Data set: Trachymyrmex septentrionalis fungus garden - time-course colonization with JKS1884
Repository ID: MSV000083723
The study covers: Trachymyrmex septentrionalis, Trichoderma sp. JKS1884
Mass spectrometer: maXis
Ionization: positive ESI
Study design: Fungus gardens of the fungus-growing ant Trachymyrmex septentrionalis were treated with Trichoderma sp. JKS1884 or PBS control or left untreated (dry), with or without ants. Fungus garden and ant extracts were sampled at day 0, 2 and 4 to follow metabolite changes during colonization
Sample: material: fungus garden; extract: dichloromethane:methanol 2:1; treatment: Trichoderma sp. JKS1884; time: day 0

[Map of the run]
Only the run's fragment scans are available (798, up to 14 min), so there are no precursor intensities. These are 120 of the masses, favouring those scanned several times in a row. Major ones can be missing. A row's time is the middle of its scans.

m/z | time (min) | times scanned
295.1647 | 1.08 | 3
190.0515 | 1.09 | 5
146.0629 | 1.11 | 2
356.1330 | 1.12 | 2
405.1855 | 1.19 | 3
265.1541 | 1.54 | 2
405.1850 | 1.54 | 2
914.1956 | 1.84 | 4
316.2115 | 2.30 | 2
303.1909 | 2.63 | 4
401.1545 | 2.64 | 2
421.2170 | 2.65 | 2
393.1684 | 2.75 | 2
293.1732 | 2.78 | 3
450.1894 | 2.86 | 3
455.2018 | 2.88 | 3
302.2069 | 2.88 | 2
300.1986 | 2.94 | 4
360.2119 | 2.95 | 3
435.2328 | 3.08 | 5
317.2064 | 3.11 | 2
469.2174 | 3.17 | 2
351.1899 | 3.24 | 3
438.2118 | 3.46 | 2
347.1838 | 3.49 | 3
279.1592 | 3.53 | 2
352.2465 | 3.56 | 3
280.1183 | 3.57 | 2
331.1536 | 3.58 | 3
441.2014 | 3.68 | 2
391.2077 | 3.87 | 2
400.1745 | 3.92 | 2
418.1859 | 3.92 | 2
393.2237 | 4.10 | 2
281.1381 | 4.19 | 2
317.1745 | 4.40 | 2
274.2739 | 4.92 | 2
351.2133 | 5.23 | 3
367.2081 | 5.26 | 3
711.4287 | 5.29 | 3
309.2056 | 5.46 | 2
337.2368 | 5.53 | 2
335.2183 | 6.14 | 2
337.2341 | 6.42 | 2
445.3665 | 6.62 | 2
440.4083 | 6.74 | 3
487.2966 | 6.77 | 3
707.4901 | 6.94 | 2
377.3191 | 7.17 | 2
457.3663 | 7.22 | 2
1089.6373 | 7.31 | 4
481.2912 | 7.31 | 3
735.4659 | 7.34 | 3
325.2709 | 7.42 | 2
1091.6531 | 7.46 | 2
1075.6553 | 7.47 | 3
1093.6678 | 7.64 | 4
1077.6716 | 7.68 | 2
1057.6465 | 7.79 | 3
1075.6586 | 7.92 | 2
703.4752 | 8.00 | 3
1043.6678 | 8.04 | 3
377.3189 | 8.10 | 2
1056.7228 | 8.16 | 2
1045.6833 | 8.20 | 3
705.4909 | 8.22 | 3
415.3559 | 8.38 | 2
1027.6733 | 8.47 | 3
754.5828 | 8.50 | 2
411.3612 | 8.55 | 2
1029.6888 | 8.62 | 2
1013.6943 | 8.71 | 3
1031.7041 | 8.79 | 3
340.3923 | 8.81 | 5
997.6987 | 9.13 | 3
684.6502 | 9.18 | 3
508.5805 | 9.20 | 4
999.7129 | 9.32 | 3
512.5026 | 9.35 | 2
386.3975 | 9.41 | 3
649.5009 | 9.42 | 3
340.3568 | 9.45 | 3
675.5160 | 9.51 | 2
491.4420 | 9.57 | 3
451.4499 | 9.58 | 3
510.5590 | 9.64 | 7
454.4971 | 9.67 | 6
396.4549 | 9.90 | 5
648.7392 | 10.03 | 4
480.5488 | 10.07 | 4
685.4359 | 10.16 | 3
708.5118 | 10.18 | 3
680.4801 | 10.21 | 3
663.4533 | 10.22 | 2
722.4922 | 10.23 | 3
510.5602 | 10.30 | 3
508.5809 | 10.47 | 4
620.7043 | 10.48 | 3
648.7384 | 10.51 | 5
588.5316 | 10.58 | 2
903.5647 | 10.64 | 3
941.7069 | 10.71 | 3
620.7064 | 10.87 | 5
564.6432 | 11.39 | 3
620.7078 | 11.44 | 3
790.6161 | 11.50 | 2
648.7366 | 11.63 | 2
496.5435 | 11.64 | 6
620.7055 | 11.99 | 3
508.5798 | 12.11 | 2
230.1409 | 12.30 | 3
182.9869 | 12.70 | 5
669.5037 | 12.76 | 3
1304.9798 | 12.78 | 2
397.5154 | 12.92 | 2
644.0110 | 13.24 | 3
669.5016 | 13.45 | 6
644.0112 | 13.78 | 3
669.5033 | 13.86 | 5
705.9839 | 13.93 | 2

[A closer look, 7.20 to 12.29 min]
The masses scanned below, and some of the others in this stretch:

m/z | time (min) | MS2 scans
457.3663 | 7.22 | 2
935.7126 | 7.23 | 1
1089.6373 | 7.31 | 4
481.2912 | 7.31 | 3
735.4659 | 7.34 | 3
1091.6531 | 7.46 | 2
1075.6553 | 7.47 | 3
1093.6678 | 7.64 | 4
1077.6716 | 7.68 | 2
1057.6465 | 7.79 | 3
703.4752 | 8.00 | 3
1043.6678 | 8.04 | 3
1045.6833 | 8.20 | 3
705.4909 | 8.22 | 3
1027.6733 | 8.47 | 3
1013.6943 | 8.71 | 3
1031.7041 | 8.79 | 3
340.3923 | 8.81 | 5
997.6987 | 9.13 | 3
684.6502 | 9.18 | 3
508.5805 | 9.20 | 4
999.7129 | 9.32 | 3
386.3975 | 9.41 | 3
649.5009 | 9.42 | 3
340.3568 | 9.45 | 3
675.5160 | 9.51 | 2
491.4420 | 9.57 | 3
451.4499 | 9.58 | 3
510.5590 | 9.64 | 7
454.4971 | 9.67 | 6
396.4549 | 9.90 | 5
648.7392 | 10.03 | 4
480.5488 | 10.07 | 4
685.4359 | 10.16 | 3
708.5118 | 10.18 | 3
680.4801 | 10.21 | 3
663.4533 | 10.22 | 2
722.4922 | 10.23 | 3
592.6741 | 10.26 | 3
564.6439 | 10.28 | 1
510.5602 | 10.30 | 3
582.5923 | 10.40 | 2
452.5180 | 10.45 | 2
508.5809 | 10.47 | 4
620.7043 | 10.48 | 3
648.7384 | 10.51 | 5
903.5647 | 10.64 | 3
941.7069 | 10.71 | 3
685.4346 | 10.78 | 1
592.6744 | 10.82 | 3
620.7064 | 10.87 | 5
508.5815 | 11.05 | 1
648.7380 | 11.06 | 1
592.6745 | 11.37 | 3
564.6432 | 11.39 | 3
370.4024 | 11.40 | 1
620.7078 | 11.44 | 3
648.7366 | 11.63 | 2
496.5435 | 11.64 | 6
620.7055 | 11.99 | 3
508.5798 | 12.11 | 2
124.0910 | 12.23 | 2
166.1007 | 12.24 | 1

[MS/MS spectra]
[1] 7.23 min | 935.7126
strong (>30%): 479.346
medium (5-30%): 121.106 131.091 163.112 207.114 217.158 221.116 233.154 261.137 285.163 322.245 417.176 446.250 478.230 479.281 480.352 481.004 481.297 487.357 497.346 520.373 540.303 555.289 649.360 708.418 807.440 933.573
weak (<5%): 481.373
A weak lead: Hex2Cer 38:1;O2, C50H95NO13, [M+NH4]+. (p = 0.58).
Fragment ions: 163.112 C11H15O+; 207.114 C11H15N2O2+; 233.154 C15H21O2+; 285.163 C17H21N2O2+; 478.230 C21H36NO11+; 479.281 C30H39O5+; 479.346 C34H43N2+; 481.297 C30H41O5+; 540.303 C24H46NO12+

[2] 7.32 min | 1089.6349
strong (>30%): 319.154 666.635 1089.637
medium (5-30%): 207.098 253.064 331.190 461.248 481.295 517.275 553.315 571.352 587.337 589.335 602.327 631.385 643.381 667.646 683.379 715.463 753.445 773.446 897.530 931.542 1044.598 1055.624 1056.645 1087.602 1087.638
Unknown.

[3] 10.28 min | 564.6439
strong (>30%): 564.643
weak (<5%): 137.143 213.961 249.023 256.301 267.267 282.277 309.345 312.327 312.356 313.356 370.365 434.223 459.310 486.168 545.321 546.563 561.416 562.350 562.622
Best ion formula, uncertain: C39H82N+. A better scan would help confirm this.

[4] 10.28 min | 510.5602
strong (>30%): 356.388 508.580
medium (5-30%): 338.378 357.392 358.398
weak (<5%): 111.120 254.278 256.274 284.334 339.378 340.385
Best ion formula, uncertain: C34H72NO+. A better scan would help confirm this. (p = 0.70).
Fragment ions: 284.334 C19H42N+; 338.378 C23H48N+; 356.388 C23H50NO+

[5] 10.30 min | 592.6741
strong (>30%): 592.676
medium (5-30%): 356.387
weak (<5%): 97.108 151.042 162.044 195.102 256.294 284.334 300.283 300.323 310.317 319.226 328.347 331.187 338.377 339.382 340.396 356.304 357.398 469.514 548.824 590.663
Best ion formula, uncertain: C41H86N+. A better scan would help confirm this.

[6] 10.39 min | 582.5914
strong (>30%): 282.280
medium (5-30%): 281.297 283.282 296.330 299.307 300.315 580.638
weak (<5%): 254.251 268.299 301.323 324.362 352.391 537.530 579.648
Best ion formula, uncertain: C36H76N3O2+. (p = 0.70).
Candidates for C36H72N2O2 [M+NH4]+, with the chance of each: N-[2-(hexadecanoylamino)ethyl]octadecanamide, CCCCCCCCCCCCCCCCCC(=O)NCCNC(=O)CCCCCCCCCCCCCCC 0.48; none of these 0.52
Fragment ions: 281.297 C18H37N2+; 282.280 C18H36NO+; 299.307 C18H39N2O+

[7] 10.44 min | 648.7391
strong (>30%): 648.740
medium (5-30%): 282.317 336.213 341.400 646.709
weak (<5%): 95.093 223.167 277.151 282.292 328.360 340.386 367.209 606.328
Best ion formula, uncertain: C45H94N+. A better scan would help confirm this.

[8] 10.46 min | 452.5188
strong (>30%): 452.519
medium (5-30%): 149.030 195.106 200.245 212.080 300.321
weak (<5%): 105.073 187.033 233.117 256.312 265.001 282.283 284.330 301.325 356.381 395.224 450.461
Best ion formula, uncertain: C31H66N+. A better scan would help confirm this.

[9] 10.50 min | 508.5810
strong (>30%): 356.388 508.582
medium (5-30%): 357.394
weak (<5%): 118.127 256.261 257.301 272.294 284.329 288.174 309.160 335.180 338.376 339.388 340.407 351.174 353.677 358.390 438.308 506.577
Best ion formula, uncertain: C35H74N+. A better scan would help confirm this.

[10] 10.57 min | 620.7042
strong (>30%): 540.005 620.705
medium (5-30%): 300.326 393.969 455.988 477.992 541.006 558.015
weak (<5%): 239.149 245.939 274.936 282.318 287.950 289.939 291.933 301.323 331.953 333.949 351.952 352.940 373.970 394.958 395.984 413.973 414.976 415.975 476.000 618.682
Reads as inorganic or metal-containing ion. A better scan would help confirm this. (p = 0.78)

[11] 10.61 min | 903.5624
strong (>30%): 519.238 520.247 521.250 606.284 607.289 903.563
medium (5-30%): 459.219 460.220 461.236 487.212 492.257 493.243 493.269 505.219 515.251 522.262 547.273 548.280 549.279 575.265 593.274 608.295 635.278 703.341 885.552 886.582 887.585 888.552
Best ion formula, uncertain: C55H75N4O7+. The call may need more than this one scan. (p = 0.66).
Fragment ions: 492.257 C33H34NO3+; 515.251 C26H35N4O7+; 519.238 C31H35O7+; 520.247 C29H34N3O6+; 522.262 C29H36N3O6+; 549.279 C35H37N2O4+; 606.284 C36H38N4O5+•; 635.278 C38H39N2O7+; 703.341 C43H47N2O7+; 885.552 C55H73N4O6+ (loss of H2O); 903.563 precursor

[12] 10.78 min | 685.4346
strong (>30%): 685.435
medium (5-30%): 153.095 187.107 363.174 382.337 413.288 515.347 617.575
Reads as siloxane background ion. A better scan would help confirm this. (p = 0.93)

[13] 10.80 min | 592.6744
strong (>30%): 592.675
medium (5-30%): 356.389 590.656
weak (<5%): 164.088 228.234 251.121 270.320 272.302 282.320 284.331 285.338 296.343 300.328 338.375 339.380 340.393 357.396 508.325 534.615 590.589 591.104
Composition C41H86N+; not identified further. A better scan would help confirm this.

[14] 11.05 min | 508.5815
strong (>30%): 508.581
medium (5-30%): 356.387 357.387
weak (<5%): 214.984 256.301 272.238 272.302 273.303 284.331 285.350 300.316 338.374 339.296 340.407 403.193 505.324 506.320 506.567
Best ion formula, uncertain: C35H74N+. A better scan would help confirm this.

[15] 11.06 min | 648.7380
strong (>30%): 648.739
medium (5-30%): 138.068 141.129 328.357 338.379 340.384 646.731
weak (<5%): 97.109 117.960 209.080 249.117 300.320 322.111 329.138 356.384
Best ion formula, uncertain: C45H94N+.

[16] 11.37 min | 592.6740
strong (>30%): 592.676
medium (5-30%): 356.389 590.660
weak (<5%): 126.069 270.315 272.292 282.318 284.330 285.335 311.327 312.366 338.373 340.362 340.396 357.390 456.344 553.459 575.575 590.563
Composition C41H86N+; not identified further. A better scan would help confirm this.

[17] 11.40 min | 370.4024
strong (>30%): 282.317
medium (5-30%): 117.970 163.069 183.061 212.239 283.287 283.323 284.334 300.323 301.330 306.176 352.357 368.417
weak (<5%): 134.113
Best ion formula, uncertain: C24H52NO+. A better scan would help confirm this. (p = 0.86).
Fragment ions: 212.239 C14H30N+; 282.317 C19H40N+ (loss of C5H12O); 284.334 C19H42N+ (loss of C5H10O)

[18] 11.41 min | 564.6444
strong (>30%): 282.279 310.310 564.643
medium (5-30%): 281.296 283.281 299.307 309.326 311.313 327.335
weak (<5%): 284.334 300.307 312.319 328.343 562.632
Best ion formula, uncertain: C39H82N+. A better scan would help confirm this.

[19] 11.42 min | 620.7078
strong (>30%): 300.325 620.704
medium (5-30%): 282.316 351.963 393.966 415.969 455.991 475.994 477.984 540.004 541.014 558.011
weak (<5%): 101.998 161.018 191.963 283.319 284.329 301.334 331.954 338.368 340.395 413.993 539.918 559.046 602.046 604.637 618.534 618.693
Reads as inorganic or metal-containing ion. A better scan would help confirm this. (p = 0.75)

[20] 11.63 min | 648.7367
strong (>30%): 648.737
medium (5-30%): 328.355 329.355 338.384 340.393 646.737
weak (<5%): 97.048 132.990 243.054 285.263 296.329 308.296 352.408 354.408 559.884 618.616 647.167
Best ion formula, uncertain: C45H94N+. A better scan would help confirm this.

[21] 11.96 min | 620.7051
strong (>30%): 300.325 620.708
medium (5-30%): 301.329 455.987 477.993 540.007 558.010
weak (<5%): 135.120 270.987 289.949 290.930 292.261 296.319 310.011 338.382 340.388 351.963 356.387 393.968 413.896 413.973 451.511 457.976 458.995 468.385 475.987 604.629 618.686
Reads as inorganic or metal-containing ion. A better scan would help confirm this. (p = 0.78)

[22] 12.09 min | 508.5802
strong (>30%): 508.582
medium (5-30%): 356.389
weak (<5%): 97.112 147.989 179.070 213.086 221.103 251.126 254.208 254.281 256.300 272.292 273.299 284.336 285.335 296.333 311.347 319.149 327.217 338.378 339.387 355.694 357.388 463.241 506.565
Best ion formula, uncertain: C35H74N+. A better scan would help confirm this.

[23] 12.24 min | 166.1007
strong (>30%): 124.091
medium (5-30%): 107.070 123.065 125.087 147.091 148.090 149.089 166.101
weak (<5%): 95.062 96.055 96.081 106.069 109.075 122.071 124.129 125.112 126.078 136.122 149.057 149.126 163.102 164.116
Losses from the precursor: C2H2O to 124.091.

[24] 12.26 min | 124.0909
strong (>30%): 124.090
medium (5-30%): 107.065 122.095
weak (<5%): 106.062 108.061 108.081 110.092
Losses from the precursor: NH3 to 107.065.

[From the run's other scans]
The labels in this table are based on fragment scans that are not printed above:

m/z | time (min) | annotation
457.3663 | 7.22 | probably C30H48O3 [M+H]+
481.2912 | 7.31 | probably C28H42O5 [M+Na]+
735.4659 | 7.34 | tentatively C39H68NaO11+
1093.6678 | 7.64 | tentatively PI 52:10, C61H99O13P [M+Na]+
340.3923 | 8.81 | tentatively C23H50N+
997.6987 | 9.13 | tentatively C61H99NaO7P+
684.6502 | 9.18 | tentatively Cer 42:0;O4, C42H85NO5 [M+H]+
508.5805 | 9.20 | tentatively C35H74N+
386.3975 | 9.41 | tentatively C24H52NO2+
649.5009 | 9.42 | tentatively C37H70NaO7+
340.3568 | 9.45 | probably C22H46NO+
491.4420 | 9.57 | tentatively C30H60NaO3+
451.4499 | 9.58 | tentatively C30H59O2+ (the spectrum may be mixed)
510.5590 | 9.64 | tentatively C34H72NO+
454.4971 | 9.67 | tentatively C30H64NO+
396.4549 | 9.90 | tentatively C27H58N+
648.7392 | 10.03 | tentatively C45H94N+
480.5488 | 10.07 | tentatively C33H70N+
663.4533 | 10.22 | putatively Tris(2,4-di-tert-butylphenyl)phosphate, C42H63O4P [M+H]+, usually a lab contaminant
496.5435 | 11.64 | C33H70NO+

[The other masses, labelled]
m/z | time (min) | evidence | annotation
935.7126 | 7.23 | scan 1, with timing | tentatively Hex2Cer 38:1;O2, C50H95NO13 [M+NH4]+, though it may just be [2M+Na]+ of the molecule that gives 457.3663 (C30H48O3)
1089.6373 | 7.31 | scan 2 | unlabelled
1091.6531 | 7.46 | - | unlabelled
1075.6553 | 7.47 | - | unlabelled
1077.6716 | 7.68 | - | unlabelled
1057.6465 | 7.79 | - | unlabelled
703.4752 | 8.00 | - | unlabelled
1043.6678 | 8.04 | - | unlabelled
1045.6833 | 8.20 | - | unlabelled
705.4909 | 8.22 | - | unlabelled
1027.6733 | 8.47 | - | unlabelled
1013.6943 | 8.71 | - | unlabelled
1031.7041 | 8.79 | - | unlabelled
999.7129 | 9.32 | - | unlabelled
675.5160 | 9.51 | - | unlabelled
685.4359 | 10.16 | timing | probably [M+Na]+ of the molecule that gives 663.4533 (putatively Tris(2,4-di-tert-butylphenyl)phosphate), usually a lab contaminant
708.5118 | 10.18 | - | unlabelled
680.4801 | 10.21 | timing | probably [M+NH4]+ of the molecule that gives 663.4533 (putatively Tris(2,4-di-tert-butylphenyl)phosphate), usually a lab contaminant
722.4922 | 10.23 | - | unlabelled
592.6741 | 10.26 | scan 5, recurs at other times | tentatively C41H86N+ (perhaps background, or a peak's tail)
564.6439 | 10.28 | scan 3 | tentatively C39H82N+
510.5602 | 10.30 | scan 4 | tentatively C34H72NO+
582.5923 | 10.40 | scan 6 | tentatively C36H76N3O2+
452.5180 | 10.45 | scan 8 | tentatively C31H66N+
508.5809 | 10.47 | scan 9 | tentatively C35H74N+
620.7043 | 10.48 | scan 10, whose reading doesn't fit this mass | unlabelled
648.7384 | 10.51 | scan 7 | tentatively C45H94N+
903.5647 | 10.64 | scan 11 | tentatively C55H75N4O7+
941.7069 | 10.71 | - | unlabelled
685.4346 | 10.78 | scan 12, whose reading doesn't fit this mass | unlabelled
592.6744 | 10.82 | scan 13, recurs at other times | probably C41H86N+ (perhaps background, or a peak's tail)
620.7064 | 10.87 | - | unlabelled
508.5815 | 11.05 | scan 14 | tentatively C35H74N+
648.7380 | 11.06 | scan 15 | tentatively C45H94N+
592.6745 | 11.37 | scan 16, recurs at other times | probably C41H86N+ (perhaps background, or a peak's tail)
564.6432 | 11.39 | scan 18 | tentatively C39H82N+
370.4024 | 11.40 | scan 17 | tentatively C24H52NO+
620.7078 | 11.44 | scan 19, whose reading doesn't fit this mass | unlabelled
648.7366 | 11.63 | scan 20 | tentatively C45H94N+
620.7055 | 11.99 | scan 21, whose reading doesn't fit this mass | unlabelled
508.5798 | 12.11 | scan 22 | tentatively C35H74N+
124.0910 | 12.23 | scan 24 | unlabelled
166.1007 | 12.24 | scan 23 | unlabelled

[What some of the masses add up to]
- At 10.22 min, 3 masses probably come from one molecule, putatively Tris(2,4-di-tert-butylphenyl)phosphate (C42H63O4P), usually a lab contaminant: 663.4533 [M+H]+, 685.4359 [M+Na]+ and 680.4801 [M+NH4]+.